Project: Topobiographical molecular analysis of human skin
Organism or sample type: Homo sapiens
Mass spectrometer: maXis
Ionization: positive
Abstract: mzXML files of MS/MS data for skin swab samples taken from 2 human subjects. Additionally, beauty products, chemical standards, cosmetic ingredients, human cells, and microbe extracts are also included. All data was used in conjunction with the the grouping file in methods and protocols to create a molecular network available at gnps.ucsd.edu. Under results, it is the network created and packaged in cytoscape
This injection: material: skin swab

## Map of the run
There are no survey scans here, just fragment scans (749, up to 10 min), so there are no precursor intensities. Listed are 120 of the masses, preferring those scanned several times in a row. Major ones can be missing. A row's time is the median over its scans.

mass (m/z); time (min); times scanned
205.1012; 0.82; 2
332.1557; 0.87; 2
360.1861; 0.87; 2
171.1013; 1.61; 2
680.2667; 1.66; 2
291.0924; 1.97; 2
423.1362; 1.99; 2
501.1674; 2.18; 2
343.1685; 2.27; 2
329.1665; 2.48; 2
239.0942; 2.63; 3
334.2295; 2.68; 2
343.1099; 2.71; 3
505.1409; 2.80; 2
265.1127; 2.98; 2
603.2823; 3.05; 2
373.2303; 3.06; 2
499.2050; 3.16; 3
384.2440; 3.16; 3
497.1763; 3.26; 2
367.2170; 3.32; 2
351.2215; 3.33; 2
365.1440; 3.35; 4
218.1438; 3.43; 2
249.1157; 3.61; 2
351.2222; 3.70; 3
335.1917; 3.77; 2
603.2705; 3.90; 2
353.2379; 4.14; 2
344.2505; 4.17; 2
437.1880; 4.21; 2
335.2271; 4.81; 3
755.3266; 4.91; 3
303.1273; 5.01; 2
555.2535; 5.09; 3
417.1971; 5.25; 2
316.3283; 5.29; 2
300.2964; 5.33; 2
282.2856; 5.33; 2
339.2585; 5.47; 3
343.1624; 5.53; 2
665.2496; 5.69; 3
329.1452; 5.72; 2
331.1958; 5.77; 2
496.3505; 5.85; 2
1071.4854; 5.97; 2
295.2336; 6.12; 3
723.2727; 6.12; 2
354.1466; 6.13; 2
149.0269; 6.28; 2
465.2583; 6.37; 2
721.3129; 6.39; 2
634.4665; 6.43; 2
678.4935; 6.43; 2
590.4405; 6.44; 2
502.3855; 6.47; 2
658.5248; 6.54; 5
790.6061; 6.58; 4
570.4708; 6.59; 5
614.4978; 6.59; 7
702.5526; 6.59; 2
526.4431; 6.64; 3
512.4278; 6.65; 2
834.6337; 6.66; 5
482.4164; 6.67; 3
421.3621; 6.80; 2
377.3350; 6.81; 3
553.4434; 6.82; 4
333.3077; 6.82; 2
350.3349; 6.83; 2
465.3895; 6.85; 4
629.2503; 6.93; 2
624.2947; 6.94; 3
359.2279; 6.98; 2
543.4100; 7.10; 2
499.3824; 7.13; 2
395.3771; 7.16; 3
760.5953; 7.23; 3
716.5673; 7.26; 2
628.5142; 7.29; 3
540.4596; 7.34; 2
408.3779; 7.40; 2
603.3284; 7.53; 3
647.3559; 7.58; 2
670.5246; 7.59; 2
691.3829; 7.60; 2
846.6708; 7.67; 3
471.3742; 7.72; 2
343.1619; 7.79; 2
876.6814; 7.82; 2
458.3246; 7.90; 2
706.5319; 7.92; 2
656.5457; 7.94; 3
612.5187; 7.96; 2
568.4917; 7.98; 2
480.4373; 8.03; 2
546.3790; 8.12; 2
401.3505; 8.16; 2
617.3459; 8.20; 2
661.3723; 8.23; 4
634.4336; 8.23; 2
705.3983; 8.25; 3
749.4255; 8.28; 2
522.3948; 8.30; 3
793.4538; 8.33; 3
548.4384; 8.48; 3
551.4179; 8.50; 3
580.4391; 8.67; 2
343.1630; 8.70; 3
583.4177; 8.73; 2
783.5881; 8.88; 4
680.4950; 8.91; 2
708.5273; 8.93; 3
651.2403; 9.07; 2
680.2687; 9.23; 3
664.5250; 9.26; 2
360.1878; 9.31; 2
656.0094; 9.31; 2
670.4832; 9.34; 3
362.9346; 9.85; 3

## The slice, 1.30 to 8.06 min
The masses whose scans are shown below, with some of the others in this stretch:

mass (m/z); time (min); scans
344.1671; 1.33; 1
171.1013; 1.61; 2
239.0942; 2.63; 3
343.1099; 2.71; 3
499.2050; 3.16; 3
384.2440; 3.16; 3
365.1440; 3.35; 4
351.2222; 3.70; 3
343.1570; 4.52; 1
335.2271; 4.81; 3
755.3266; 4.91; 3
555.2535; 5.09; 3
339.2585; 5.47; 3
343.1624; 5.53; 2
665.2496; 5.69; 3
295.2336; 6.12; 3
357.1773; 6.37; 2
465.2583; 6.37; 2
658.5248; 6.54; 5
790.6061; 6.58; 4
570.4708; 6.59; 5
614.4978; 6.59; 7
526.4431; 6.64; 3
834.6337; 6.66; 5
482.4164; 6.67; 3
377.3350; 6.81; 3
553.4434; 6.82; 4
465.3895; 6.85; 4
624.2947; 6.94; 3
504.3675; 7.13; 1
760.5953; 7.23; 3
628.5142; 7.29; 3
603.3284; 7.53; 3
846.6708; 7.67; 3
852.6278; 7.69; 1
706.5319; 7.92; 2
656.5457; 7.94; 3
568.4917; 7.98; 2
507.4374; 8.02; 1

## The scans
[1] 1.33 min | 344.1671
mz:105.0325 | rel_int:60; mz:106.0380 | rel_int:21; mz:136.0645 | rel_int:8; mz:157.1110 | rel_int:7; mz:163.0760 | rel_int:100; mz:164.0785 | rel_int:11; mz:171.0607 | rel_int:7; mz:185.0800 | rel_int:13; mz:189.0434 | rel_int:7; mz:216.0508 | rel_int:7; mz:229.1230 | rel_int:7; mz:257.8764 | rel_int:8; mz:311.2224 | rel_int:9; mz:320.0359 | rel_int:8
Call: Ion formula probably C16H26NO7+.
Assigned peaks:
  105.0325 = C7H5O+
  163.0760 = C10H11O2+
  185.0800 = C9H13O4+
  216.0508 = C8H10NO6+
  229.1230 = C15H17O2+

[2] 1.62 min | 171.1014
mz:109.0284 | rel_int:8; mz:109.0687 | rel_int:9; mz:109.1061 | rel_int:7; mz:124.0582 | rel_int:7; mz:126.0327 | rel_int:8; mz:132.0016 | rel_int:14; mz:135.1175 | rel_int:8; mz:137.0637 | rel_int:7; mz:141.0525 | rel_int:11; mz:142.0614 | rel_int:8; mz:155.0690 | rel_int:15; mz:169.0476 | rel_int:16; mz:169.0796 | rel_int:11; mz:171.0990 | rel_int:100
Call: Ion formula probably C9H15O3+. This scan alone may not settle the call.

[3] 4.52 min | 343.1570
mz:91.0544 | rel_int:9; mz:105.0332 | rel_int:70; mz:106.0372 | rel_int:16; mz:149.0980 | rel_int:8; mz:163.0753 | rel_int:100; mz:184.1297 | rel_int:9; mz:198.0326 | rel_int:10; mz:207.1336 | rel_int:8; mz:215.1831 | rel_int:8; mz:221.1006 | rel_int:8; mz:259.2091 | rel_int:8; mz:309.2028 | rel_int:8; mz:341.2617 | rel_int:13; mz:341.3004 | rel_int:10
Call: Tentatively Di(propylene glycol) dibenzoate, CC(COCC(C)OC(=O)c1ccccc1)OC(=O)c1ccccc1 or a related isomer (C20H22O5, [M+H]+).
Ranked candidates for C20H22O5 [M+H]+:
  Di(propylene glycol) dibenzoate, CC(COCC(C)OC(=O)c1ccccc1)OC(=O)c1ccccc1 0.43
  2-(2-benzoyloxypropoxy)propyl benzoate, CC(COC(=O)c1ccccc1)OCC(C)OC(=O)c1ccccc1 0.24
  3-(3-benzoyloxypropoxy)propyl benzoate, O=C(OCCCOCCCOC(=O)c1ccccc1)c1ccccc1 0.08
  something else 0.25
Assigned peaks:
  91.0544 = C7H7+
  105.0332 = C7H5O+
  163.0753 = C10H11O2+

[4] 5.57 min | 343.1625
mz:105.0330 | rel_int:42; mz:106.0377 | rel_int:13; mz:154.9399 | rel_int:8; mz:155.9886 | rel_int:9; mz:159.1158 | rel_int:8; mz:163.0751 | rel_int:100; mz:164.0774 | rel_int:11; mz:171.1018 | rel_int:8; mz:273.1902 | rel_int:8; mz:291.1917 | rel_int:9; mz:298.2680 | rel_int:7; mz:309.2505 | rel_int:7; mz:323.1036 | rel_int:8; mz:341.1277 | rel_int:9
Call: Ion formula probably C19H23N2O4+. This scan alone may not settle the call.
Assigned peaks:
  105.0330 = C7H5O+
  159.1158 = C12H15+
  163.0751 = C10H11O2+
  171.1018 = C9H15O3+

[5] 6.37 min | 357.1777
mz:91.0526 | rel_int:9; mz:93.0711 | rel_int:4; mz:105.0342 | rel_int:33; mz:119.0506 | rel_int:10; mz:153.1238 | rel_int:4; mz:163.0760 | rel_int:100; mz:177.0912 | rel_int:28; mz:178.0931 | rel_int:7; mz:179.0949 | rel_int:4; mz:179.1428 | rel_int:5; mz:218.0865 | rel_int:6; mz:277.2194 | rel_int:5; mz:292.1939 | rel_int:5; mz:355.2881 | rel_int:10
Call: Ion formula probably C20H25N2O4+. This scan alone may not settle the call.
Assigned peaks:
  91.0526 = C7H7+
  93.0711 = C7H9+
  105.0342 = C7H5O+
  163.0760 = C10H11O2+
  177.0912 = C11H13O2+
  179.1428 = C12H19O+

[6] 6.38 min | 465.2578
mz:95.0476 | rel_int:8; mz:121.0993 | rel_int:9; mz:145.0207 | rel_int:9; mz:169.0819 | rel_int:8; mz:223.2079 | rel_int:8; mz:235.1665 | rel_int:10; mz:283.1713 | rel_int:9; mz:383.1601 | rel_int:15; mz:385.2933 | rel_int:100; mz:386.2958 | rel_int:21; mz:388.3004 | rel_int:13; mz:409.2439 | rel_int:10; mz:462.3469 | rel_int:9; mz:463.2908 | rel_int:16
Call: Tentatively CCCCCCCCCCCCOCCOCCOCCOCCOP(=O)(O)O or a related isomer (C20H43O8P, [M+Na]+). This ion alone may not settle the call.
Assigned peaks:
  169.0819 = C7H14NaO3+
  385.2933 = C20H42NaO5+ (loss of HPO3)

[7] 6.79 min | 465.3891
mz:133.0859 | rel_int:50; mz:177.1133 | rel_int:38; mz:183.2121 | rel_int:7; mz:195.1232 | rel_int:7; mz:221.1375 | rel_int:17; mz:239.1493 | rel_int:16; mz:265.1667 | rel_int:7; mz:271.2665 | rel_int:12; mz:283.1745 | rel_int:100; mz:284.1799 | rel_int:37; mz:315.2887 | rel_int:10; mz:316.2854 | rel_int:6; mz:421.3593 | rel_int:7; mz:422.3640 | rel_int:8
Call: Ion formula probably C29H53O4+. Possibly formed in the source. Much of the strong signal is not assigned to this ion.

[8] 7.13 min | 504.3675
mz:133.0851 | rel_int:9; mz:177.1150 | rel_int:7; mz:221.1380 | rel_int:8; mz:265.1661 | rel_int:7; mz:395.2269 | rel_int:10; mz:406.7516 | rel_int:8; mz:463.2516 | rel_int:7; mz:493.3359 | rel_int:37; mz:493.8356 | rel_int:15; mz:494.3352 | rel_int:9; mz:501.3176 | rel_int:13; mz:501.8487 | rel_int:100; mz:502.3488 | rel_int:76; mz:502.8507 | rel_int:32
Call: Ion formula probably C30H50NO5+. This ion alone may not settle the call. Much of the strong signal is not assigned to this ion.

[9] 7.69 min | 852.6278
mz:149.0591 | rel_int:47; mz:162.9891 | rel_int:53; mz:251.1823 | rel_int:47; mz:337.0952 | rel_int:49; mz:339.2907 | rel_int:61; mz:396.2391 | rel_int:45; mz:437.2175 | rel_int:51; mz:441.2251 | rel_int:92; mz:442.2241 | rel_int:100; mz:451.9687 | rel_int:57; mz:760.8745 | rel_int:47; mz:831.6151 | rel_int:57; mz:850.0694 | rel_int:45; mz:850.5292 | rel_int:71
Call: Ion formula probably C50H87NNaO8+. This ion alone may not settle the call.
Assigned peaks:
  149.0591 = C9H9O2+
  251.1823 = C12H27O5+
  396.2391 = C21H34NO6+

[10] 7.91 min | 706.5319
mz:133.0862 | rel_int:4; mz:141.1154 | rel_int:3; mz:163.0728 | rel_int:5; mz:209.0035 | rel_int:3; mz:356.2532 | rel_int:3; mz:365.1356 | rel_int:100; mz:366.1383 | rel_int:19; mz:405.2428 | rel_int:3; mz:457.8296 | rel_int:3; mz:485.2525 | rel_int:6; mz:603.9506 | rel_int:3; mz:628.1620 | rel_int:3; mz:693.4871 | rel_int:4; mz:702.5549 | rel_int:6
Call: Ion formula probably C38H77NO8P+. This scan alone may not settle the call.

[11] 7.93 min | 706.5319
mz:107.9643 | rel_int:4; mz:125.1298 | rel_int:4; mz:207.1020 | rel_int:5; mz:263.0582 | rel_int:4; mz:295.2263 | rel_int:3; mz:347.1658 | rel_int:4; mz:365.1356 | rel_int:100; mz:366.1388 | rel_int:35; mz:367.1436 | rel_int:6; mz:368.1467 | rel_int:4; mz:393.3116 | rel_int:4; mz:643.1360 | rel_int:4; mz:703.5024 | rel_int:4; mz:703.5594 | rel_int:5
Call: Ion formula probably C38H77NO8P+. This scan alone may not settle the call.

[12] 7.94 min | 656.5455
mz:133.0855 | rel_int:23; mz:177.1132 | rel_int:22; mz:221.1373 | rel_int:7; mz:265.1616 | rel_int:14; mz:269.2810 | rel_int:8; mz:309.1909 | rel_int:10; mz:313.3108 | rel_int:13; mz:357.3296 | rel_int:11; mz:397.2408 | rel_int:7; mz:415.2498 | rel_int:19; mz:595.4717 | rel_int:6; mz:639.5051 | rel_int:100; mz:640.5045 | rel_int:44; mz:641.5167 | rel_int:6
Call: Ion formula probably C38H74NO7+.

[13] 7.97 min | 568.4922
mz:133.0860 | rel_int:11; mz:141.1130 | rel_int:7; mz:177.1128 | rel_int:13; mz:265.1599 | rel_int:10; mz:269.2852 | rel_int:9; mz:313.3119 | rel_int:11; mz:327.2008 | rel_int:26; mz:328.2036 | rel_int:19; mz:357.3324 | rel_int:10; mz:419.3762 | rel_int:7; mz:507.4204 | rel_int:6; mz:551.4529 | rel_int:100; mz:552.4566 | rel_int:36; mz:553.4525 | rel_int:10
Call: Ion formula probably C34H66NO5+. This ion alone may not settle the call.

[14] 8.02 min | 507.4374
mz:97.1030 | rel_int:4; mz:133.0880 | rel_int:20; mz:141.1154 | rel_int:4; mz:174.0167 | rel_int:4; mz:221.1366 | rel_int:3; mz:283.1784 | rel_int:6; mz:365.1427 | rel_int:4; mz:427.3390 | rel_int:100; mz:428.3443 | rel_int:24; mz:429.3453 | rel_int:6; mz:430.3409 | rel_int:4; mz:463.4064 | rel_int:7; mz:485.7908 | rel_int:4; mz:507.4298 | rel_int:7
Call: Ion formula probably C27H59N2O6+. This ion alone may not settle the call. Much of the strong signal is not assigned to this ion.

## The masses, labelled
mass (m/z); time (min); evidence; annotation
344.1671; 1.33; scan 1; tentatively C16H26NO7+
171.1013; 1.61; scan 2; tentatively C9H15O3+
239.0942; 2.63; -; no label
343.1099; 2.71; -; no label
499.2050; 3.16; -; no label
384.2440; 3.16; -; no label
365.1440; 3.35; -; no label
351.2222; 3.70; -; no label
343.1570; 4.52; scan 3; tentatively Di(propylene glycol) dibenzoate or an isomer, C20H22O5 [M+H]+, usually a lab contaminant
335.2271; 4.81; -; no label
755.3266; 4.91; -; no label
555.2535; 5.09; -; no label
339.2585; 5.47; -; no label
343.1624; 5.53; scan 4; tentatively C19H23N2O4+
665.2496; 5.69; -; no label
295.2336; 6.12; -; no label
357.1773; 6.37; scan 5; tentatively C20H25N2O4+
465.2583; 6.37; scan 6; tentatively CCCCCCCCCCCCOCCOCCOCCOCCOP(=O)(O)O or an isomer, C20H43O8P [M+Na]+, usually a lab contaminant
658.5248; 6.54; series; likely a PEG-type polymer or detergent, one of a series with steps of C2H4O
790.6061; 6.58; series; likely a PEG-type polymer or detergent, one of a series with steps of C2H4O
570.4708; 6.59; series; likely a PEG-type polymer or detergent, one of a series with steps of C2H4O
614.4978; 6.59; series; likely a PEG-type polymer or detergent, one of a series with steps of C2H4O
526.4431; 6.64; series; likely a PEG-type polymer or detergent, one of a series with steps of C2H4O
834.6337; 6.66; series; likely a PEG-type polymer or detergent, one of a series with steps of C2H4O
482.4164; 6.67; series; likely a PEG-type polymer or detergent, one of a series with steps of C2H4O
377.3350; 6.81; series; likely a PEG-type polymer or detergent, one of a series with steps of C2H4O
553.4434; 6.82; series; likely a PEG-type polymer or detergent, one of a series with steps of C2H4O
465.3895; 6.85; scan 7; tentatively C29H53O4+ (the spectrum may be mixed), in a PEG-type series, so probably a contaminant
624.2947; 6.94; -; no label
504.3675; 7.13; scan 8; tentatively C30H50NO5+ (the spectrum may be mixed)
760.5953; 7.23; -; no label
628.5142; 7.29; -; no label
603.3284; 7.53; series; likely a PEG-type polymer or detergent, one of a series with steps of C2H4O
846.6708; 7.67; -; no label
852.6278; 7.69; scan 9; tentatively C50H87NNaO8+
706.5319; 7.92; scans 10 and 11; tentatively C38H77NO8P+
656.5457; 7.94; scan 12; tentatively C38H74NO7+, in a PEG-type series, so probably a contaminant
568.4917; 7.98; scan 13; tentatively C34H66NO5+, in a PEG-type series, so probably a contaminant
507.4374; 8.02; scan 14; tentatively C27H59N2O6+ (the spectrum may be mixed)